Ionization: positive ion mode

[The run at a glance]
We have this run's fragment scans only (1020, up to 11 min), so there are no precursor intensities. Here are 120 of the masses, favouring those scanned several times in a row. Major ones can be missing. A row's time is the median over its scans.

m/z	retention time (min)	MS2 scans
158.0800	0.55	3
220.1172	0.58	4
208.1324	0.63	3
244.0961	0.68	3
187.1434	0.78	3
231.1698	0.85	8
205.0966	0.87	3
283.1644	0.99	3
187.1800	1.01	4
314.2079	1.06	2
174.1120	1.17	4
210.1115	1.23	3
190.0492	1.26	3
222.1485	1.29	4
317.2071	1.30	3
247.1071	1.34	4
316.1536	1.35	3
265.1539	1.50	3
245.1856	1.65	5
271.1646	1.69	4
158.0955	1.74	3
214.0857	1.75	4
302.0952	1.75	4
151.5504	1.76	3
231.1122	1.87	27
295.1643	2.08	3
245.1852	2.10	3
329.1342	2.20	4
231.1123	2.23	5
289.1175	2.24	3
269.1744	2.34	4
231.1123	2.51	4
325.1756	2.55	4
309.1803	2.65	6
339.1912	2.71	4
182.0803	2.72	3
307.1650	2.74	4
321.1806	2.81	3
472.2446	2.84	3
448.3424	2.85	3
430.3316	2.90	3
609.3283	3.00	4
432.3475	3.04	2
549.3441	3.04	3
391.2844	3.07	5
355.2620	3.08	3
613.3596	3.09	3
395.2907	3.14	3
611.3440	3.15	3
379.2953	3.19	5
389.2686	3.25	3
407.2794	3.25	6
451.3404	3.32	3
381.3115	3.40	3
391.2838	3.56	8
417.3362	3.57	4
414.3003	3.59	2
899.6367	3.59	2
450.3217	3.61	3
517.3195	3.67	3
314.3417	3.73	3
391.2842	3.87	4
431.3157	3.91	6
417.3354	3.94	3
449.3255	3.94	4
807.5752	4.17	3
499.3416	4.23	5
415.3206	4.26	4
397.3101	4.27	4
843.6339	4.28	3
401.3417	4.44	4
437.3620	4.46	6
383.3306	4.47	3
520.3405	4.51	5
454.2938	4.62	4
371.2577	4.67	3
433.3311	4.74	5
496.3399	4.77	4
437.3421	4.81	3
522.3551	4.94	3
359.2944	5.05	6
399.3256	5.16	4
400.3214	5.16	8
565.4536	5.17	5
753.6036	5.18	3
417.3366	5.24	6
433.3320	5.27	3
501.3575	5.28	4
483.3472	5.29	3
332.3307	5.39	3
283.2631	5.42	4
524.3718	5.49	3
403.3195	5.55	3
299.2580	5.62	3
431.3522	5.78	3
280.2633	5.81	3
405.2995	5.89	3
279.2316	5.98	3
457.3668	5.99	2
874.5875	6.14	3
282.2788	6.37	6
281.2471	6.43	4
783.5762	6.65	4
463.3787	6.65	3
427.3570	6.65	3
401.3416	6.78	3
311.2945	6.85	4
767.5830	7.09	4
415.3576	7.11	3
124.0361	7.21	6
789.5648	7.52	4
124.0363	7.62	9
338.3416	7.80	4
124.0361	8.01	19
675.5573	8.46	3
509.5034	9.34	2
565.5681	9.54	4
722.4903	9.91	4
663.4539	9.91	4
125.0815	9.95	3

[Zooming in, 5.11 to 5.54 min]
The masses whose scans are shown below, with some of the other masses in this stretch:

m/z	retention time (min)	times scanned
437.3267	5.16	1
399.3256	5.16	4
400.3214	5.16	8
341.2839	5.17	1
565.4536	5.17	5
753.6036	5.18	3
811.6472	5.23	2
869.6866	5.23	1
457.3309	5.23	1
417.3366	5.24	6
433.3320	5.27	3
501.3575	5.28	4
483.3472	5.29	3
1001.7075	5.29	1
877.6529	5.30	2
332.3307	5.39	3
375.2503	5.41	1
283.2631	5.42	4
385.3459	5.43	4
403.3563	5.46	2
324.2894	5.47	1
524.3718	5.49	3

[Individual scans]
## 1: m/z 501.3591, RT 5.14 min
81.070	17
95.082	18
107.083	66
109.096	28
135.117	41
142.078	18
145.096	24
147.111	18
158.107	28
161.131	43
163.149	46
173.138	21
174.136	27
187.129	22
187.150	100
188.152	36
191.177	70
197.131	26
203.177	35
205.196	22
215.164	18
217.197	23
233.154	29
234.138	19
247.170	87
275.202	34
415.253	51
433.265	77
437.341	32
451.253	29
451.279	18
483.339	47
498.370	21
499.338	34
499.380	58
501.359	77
Tentative composition C31H49O5+. This scan alone may not settle the call. Some main peaks are unassigned, so the spectrum may be mixed.

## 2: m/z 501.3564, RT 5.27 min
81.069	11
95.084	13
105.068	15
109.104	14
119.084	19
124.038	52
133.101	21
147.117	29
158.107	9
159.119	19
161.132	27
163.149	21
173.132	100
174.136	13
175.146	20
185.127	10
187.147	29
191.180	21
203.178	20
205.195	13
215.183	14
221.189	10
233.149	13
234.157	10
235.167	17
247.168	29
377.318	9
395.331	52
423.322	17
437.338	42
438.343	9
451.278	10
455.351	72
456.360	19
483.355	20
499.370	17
Ion C31H49O5+, likely [M+H]+ of C31H48O5; structure open. Likely class: Prenol lipids.
Fragment ions:
- 456.360: C30H48O3+•
- 455.351: C30H47O3+ (CH2O2 lost)
- 437.338: C30H45O2+ (CH2O2 + H2O lost)
- 395.331: C28H43O+
- 377.318: C28H41+
- 247.168: C16H23O2+
- 235.167: C15H23O2+
- 221.189: C15H25O+
- 205.195: C15H25+
- 203.178: C15H23+
- 187.147: C14H19+
- 173.132: C13H17+
- 161.132: C12H17+
- 133.101: C10H13+
- 119.084: C9H11+
- 81.069: C6H9+

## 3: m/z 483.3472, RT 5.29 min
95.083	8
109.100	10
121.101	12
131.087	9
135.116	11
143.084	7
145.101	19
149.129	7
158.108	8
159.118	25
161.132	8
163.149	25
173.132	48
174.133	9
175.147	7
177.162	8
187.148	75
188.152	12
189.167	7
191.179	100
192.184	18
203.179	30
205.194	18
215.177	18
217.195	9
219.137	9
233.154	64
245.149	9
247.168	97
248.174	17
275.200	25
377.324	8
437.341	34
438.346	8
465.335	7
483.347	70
Appears at about the same time as scan 2, and together they fit one molecule, C31H48O5, as [M+H]+ there and [M+H-H2O]+ here. So this ion is probably C31H47O4+.
Fragment ions:
- 483.347: precursor
- 465.335: C31H45O3+ (H2O lost)
- 437.341: C30H45O2+ (CH2O2 lost)
- 275.200: C18H27O2+
- 247.168: C16H23O2+
- 233.154: C15H21O2+
- 219.137: C14H19O2+
- 217.195: C16H25+
- 205.194: C15H25+
- 203.179: C15H23+
- 191.179: C14H23+
- 187.148: C14H19+
- 177.162: C13H21+
- 175.147: C13H19+
- 173.132: C13H17+
- 161.132: C12H17+
- 145.101: C11H13+
- 135.116: C10H15+
- 121.101: C9H13+
- 109.100: C8H13+

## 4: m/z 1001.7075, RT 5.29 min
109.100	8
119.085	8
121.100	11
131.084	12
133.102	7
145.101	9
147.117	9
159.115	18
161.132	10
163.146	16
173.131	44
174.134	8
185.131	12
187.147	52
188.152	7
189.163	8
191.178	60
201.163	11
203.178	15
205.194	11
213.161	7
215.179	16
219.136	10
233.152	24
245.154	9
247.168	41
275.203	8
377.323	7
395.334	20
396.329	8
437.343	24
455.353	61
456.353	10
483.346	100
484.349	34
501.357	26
Elutes with scan 2, and the two masses fit one molecule, C31H48O5, as [M+H]+ there and [2M+H]+ here. The ion is then C62H97O10+.
Fragment ions:
- 501.357: C31H49O5+
- 483.346: C31H47O4+
- 377.323: C21H45O5+
- 247.168: C16H23O2+
- 245.154: C16H21O2+
- 233.152: C15H21O2+
- 215.179: C16H23+
- 205.194: C15H25+
- 203.178: C15H23+
- 201.163: C15H21+
- 191.178: C14H23+
- 189.163: C14H21+
- 187.147: C14H19+
- 173.131: C13H17+
- 161.132: C12H17+
- 147.117: C11H15+
- 145.101: C11H13+
- 131.084: C10H11+
- 119.085: C9H11+
- 109.100: C8H13+

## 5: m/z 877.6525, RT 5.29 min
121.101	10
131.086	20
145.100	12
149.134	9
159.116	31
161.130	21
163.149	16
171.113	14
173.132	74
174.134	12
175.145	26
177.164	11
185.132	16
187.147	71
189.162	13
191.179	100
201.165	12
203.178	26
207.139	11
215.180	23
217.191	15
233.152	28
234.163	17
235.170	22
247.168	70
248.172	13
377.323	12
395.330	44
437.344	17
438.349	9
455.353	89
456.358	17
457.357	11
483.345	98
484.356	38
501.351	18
Small ions: 173.132 C13H17+, 159.116 C12H15+, 131.086 C10H11+, 121.101 C9H13+. Formula: undetermined. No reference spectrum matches.

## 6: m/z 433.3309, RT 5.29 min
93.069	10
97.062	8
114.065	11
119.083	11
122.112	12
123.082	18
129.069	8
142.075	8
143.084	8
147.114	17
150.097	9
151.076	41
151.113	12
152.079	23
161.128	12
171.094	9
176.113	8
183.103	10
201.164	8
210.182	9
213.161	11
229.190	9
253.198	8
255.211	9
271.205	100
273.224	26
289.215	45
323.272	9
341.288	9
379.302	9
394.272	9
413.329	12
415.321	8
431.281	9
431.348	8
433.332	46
Ion formula C27H45O4+; adduct and structure open.
Fragment ions:
- 433.332: precursor
- 415.321: C27H43O3+ (H2O lost)
- 323.272: C24H35+
- 289.215: C19H29O2+
- 271.205: C19H27O+
- 255.211: C19H27+
- 201.164: C15H21+
- 151.076: C9H11O2+
- 129.069: C10H9+
- 93.069: C7H9+
Chance of each structure for C27H44O4 [M+H]+:
- 25% Gitogenin, CC1CCC2(OC1)OC1CC3C4CCC5CC(O)C(O)CC5(C)C4CCC3(C)C1C2C
- 10% CC1CCC2(OC1)OC1CC3C4CC(O)C5CCC(O)CC5(C)C4CCC3(C)C1C2C
- 7% 5beta-spirostan-1beta,3alpha-diol, CC1CCC2(OC1)OC1CC3C4CCC5CC(O)CC(O)C5(C)C4CCC3(C)C1C2C
- 7% Chlorogenin, CC1CCC2(OC1)OC1CC3C4CC(O)C5CC(O)CCC5(C)C4CCC3(C)C1C2C
- 6% CC1CCC2(OC1)OC1CC3C4CCC5C(O)C(O)CCC5(C)C4CCC3(C)C1C2C
- 45% none of these

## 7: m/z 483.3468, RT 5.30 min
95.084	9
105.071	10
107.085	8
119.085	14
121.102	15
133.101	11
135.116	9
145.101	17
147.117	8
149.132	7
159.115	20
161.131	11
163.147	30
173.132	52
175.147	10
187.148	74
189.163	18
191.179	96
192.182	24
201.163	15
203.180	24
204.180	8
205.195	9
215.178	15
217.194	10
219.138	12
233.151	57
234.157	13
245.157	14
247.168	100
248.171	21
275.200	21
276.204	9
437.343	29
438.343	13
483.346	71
Elutes with scan 2, and the two masses fit one molecule, C31H48O5, as [M+H]+ there and [M+H-H2O]+ here. The ion is then C31H47O4+.
Fragment ions:
- 483.346: precursor
- 275.200: C18H27O2+
- 247.168: C16H23O2+
- 219.138: C14H19O2+
- 217.194: C16H25+
- 215.178: C16H23+
- 205.195: C15H25+
- 203.180: C15H23+
- 201.163: C15H21+
- 191.179: C14H23+
- 189.163: C14H21+
- 187.148: C14H19+
- 175.147: C13H19+
- 173.132: C13H17+
- 163.147: C12H19+
- 161.131: C12H17+
- 149.132: C11H17+
- 147.117: C11H15+
- 145.101: C11H13+
- 135.116: C10H15+
- 133.101: C10H13+
- 121.102: C9H13+
- 119.085: C9H11+
- 107.085: C8H11+

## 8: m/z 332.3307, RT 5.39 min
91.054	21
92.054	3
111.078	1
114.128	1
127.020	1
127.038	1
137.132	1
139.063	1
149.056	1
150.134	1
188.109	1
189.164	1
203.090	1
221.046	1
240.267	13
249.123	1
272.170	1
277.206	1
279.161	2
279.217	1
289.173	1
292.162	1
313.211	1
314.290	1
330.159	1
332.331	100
[M]+ of C23H42N; a weak lead is Benzyl-dimethyl-tetradecylammonium, CCCCCCCCCCCCCC[N+](C)(C)Cc1ccccc1 or something close to it. Likely class: Benzene and substituted derivatives.
Fragment ions:
- 332.331: precursor
- 240.267: C16H34N+ (C7H8 lost)
- 137.132: C10H17+
- 114.128: C7H16N+
- 91.054: C7H7+

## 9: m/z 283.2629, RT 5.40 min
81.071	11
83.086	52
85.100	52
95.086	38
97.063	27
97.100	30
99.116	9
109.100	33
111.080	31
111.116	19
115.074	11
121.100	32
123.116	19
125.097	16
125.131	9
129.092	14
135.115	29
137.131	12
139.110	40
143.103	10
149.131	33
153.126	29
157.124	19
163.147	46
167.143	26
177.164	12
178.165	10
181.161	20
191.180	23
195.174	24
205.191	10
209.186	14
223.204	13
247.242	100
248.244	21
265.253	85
Ion formula C18H35O2+; adduct and structure open.
Fragment ions:
- 265.253: C18H33O+ (H2O lost)
- 247.242: C18H31+ (2 H2O lost)
- 223.204: C15H27O+ (C3H8O lost)
- 195.174: C13H23O+ (C5H12O lost)
- 167.143: C11H19O+
- 149.131: C11H17+
- 135.115: C10H15+
- 125.131: C9H17+
- 123.116: C9H15+
- 121.100: C9H13+
- 111.116: C8H15+
- 111.080: C7H11O+
- 109.100: C8H13+
- 99.116: C7H15+
- 97.100: C7H13+
- 95.086: C7H11+
- 85.100: C6H13+
- 83.086: C6H11+

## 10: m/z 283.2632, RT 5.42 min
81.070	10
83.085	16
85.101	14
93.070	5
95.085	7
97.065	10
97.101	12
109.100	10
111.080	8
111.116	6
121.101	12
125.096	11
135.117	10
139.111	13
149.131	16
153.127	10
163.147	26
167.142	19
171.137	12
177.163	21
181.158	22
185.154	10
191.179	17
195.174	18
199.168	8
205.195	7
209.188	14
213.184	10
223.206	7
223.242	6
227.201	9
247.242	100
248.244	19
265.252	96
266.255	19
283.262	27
Ion formula C18H35O2+; adduct and structure open.
Fragment ions:
- 283.262: precursor
- 265.252: C18H33O+ (H2O lost)
- 247.242: C18H31+ (2 H2O lost)
- 223.242: C16H31+ (C2H4O2 lost)
- 223.206: C15H27O+ (C3H8O lost)
- 213.184: C13H25O2+ (C5H10 lost)
- 205.195: C15H25+
- 199.168: C12H23O2+ (C6H12 lost)
- 195.174: C13H23O+ (C5H12O lost)
- 181.158: C12H21O+
- 171.137: C10H19O2+
- 167.142: C11H19O+
- 153.127: C10H17O+
- 139.111: C9H15O+
- 135.117: C10H15+
- 125.096: C8H13O+
- 121.101: C9H13+
- 111.116: C8H15+
- 111.080: C7H11O+
- 109.100: C8H13+
- 97.101: C7H13+
- 97.065: C6H9O+
- 95.085: C7H11+
- 93.070: C7H9+
- 85.101: C6H13+
- 83.085: C6H11+
- 81.070: C6H9+

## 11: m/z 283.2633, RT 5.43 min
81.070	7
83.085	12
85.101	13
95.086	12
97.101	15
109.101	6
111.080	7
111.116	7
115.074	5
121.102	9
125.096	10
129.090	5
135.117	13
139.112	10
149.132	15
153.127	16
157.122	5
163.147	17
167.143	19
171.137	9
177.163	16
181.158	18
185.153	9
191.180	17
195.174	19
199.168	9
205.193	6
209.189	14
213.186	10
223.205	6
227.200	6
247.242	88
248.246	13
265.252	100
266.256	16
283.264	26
Ion formula C18H35O2+; adduct and structure open.
Fragment ions:
- 283.264: precursor
- 265.252: C18H33O+ (H2O lost)
- 247.242: C18H31+ (2 H2O lost)
- 227.200: C14H27O2+ (C4H8 lost)
- 223.205: C15H27O+ (C3H8O lost)
- 209.189: C14H25O+ (C4H10O lost)
- 205.193: C15H25+
- 199.168: C12H23O2+ (C6H12 lost)
- 195.174: C13H23O+ (C5H12O lost)
- 185.153: C11H21O2+ (C7H14 lost)
- 181.158: C12H21O+
- 171.137: C10H19O2+
- 167.143: C11H19O+
- 157.122: C9H17O2+
- 153.127: C10H17O+
- 149.132: C11H17+
- 139.112: C9H15O+
- 135.117: C10H15+
- 129.090: C7H13O2+
- 125.096: C8H13O+
- 121.102: C9H13+
- 111.116: C8H15+
- 111.080: C7H11O+
- 109.101: C8H13+
- 97.101: C7H13+
- 95.086: C7H11+
- 85.101: C6H13+
- 83.085: C6H11+
- 81.070: C6H9+

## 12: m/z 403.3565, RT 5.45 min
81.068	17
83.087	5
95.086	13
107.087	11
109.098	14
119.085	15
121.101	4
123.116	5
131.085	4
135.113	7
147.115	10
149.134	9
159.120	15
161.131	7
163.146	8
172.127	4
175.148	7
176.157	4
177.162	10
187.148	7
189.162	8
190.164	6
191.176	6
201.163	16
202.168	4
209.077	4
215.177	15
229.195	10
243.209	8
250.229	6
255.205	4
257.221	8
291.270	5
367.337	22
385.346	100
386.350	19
Ion formula C27H47O2+; adduct and structure open. Likely class: Steroids and steroid derivatives.
Fragment ions:
- 385.346: C27H45O+ (H2O lost)
- 243.209: C18H27+
- 229.195: C17H25+
- 201.163: C15H21+
- 187.148: C14H19+
- 175.148: C13H19+
- 161.131: C12H17+
- 131.085: C10H11+
- 123.116: C9H15+
- 121.101: C9H13+
- 119.085: C9H11+
Chance of each structure for C27H46O2 [M+H]+:
- 26% cholest-5-ene-3beta,24-diol, CC(C)C(O)CCC(C)C1CCC2C3CC=C4CC(O)CCC4(C)C3CCC12C
- 18% 22R-hydroxycholesterol (LMST01010086), CC(C)CCC(O)C(C)C1CCC2C3CC=C4CC(O)CCC4(C)C3CCC12C
- 18% 26-hydroxycholesterol, CC(CO)CCCC(C)C1CCC2C3CC=C4CC(O)CCC4(C)C3CCC12C
- 38% none of these

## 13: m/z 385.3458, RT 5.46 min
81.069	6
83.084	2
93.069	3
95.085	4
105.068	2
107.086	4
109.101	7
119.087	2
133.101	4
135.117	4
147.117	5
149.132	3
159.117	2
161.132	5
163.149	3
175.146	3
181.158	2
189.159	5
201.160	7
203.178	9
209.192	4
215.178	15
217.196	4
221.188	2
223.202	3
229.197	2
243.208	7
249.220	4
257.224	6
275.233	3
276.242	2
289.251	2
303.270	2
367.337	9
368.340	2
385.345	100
Ion formula C27H45O+; adduct and structure open. Likely class: Steroids and steroid derivatives.
Fragment ions:
- 385.345: precursor
- 367.337: C27H43+ (H2O lost)
- 289.251: C20H33O+ (C7H12 lost)
- 249.220: C17H29O+
- 221.188: C15H25O+
- 215.178: C16H23+
- 203.178: C15H23+
- 181.158: C12H21O+
- 161.132: C12H17+
- 159.117: C12H15+
- 149.132: C11H17+
- 147.117: C11H15+
- 135.117: C10H15+
- 133.101: C10H13+
- 109.101: C8H13+
- 95.085: C7H11+
- 93.069: C7H9+
- 81.069: C6H9+

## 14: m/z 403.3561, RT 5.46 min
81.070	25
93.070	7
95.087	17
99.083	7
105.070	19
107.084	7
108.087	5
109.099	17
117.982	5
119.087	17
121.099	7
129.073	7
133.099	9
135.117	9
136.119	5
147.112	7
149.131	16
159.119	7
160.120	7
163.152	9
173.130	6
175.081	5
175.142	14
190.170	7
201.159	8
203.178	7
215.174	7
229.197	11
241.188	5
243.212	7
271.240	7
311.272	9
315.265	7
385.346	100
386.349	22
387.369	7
Ion formula C27H47O2+; adduct and structure open.
Fragment ions:
- 385.346: C27H45O+ (H2O lost)
- 315.265: C22H35O+ (C5H12O lost)
- 271.240: C20H31+
- 203.178: C15H23+
- 135.117: C10H15+
- 105.070: C8H9+
- 93.070: C7H9+
- 81.070: C6H9+
Chance of each structure for C27H46O2 [M+H]+:
- 26% 4beta-hydroxy-cholesterol (LMST01010014), CC(C)CCCC(C)C1CCC2C3CC=C4C(O)C(O)CCC4(C)C3CCC12C
- 24% cholest-5-ene-3beta,24-diol, CC(C)C(O)CCC(C)C1CCC2C3CC=C4CC(O)CCC4(C)C3CCC12C
- 12% 25-Hydroxycholesterol, CC(CCCC(C)(C)O)C1CCC2C3CC=C4CC(O)CCC4(C)C3CCC12C
- 4% CC(C)CCCC(C)C1CCC2C3CC4OC45CC(O)CCC5(C)C3CCC12C
- 34% none of these

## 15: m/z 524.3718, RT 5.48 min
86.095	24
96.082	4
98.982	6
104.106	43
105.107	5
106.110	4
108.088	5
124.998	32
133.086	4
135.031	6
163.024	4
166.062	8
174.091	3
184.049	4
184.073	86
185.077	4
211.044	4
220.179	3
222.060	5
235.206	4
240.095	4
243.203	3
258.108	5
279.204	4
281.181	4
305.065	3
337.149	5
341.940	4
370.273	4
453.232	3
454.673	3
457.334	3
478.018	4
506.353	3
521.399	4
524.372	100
[M+H]+ of LPC 18:0, C26H54NO7P (rule-based lipid annotation).
Fragment ions:
- 524.372: precursor
- 258.108: C8H21NO6P+
- 184.073: C5H15NO4P+
- 174.091: C11H12NO+
- 166.062: C5H13NO3P+
- 124.998: C2H6O4P+

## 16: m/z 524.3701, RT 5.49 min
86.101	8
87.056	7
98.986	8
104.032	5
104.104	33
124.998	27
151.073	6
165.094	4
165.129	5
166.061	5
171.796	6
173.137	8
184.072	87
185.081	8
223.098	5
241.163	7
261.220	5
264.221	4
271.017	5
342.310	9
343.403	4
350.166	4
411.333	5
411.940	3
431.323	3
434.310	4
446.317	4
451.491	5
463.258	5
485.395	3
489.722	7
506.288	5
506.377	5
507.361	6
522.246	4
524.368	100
Ion formula C26H55NO7P+; adduct and structure open.
Fragment ions:
- 524.368: precursor
- 261.220: C18H29O+
- 185.081: C9H13O4+
- 184.072: C5H15NO4P+

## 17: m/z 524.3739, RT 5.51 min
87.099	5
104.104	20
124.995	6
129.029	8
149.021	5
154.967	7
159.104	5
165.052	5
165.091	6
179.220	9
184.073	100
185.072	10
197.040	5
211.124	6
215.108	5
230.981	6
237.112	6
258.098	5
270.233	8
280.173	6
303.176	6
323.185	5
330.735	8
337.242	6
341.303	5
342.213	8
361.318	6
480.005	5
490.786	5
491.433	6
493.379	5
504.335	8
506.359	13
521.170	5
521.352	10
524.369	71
Ion formula C26H55NO7P+; adduct and structure open. Likely class: Glycerophospholipids. This scan alone may not settle the call.
Fragment ions:
- 524.369: precursor
- 506.359: C26H53NO6P+ (H2O lost)
- 341.303: C21H41O3+
- 237.112: C13H17O4+
- 184.073: C5H15NO4P+
- 165.091: C10H13O2+

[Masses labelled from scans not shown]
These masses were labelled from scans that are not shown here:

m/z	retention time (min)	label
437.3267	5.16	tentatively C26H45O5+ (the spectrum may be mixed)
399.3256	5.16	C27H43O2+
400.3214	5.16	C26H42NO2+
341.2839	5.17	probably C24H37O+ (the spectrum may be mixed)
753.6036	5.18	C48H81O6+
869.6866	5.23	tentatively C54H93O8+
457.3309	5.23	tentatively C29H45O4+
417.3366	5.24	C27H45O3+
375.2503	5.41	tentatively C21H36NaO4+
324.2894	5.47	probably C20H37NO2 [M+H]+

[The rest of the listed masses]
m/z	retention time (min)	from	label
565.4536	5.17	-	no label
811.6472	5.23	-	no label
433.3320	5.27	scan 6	C27H45O4+
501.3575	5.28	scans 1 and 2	probably C31H48O5 [M+H]+
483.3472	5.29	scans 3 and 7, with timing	probably [M+H-H2O]+ of the molecule that gives 501.3575 (C31H48O5)
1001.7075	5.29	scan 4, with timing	probably [2M+H]+ of the molecule that gives 501.3575 (C31H48O5)
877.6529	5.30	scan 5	no label
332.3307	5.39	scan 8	tentatively Benzyl-dimethyl-tetradecylammonium or an isomer, C23H42N [M]+, usually a lab contaminant
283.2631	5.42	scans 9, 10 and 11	C18H35O2+
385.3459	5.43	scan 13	C27H45O+
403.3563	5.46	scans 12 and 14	C27H47O2+
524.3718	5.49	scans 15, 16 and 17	LPC 18:0, C26H54NO7P [M+H]+

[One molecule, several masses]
- At 5.28 min, 3 masses probably come from one molecule, C31H48O5: 501.3575 [M+H]+, 483.3472 [M+H-H2O]+ and 1001.7075 [2M+H]+.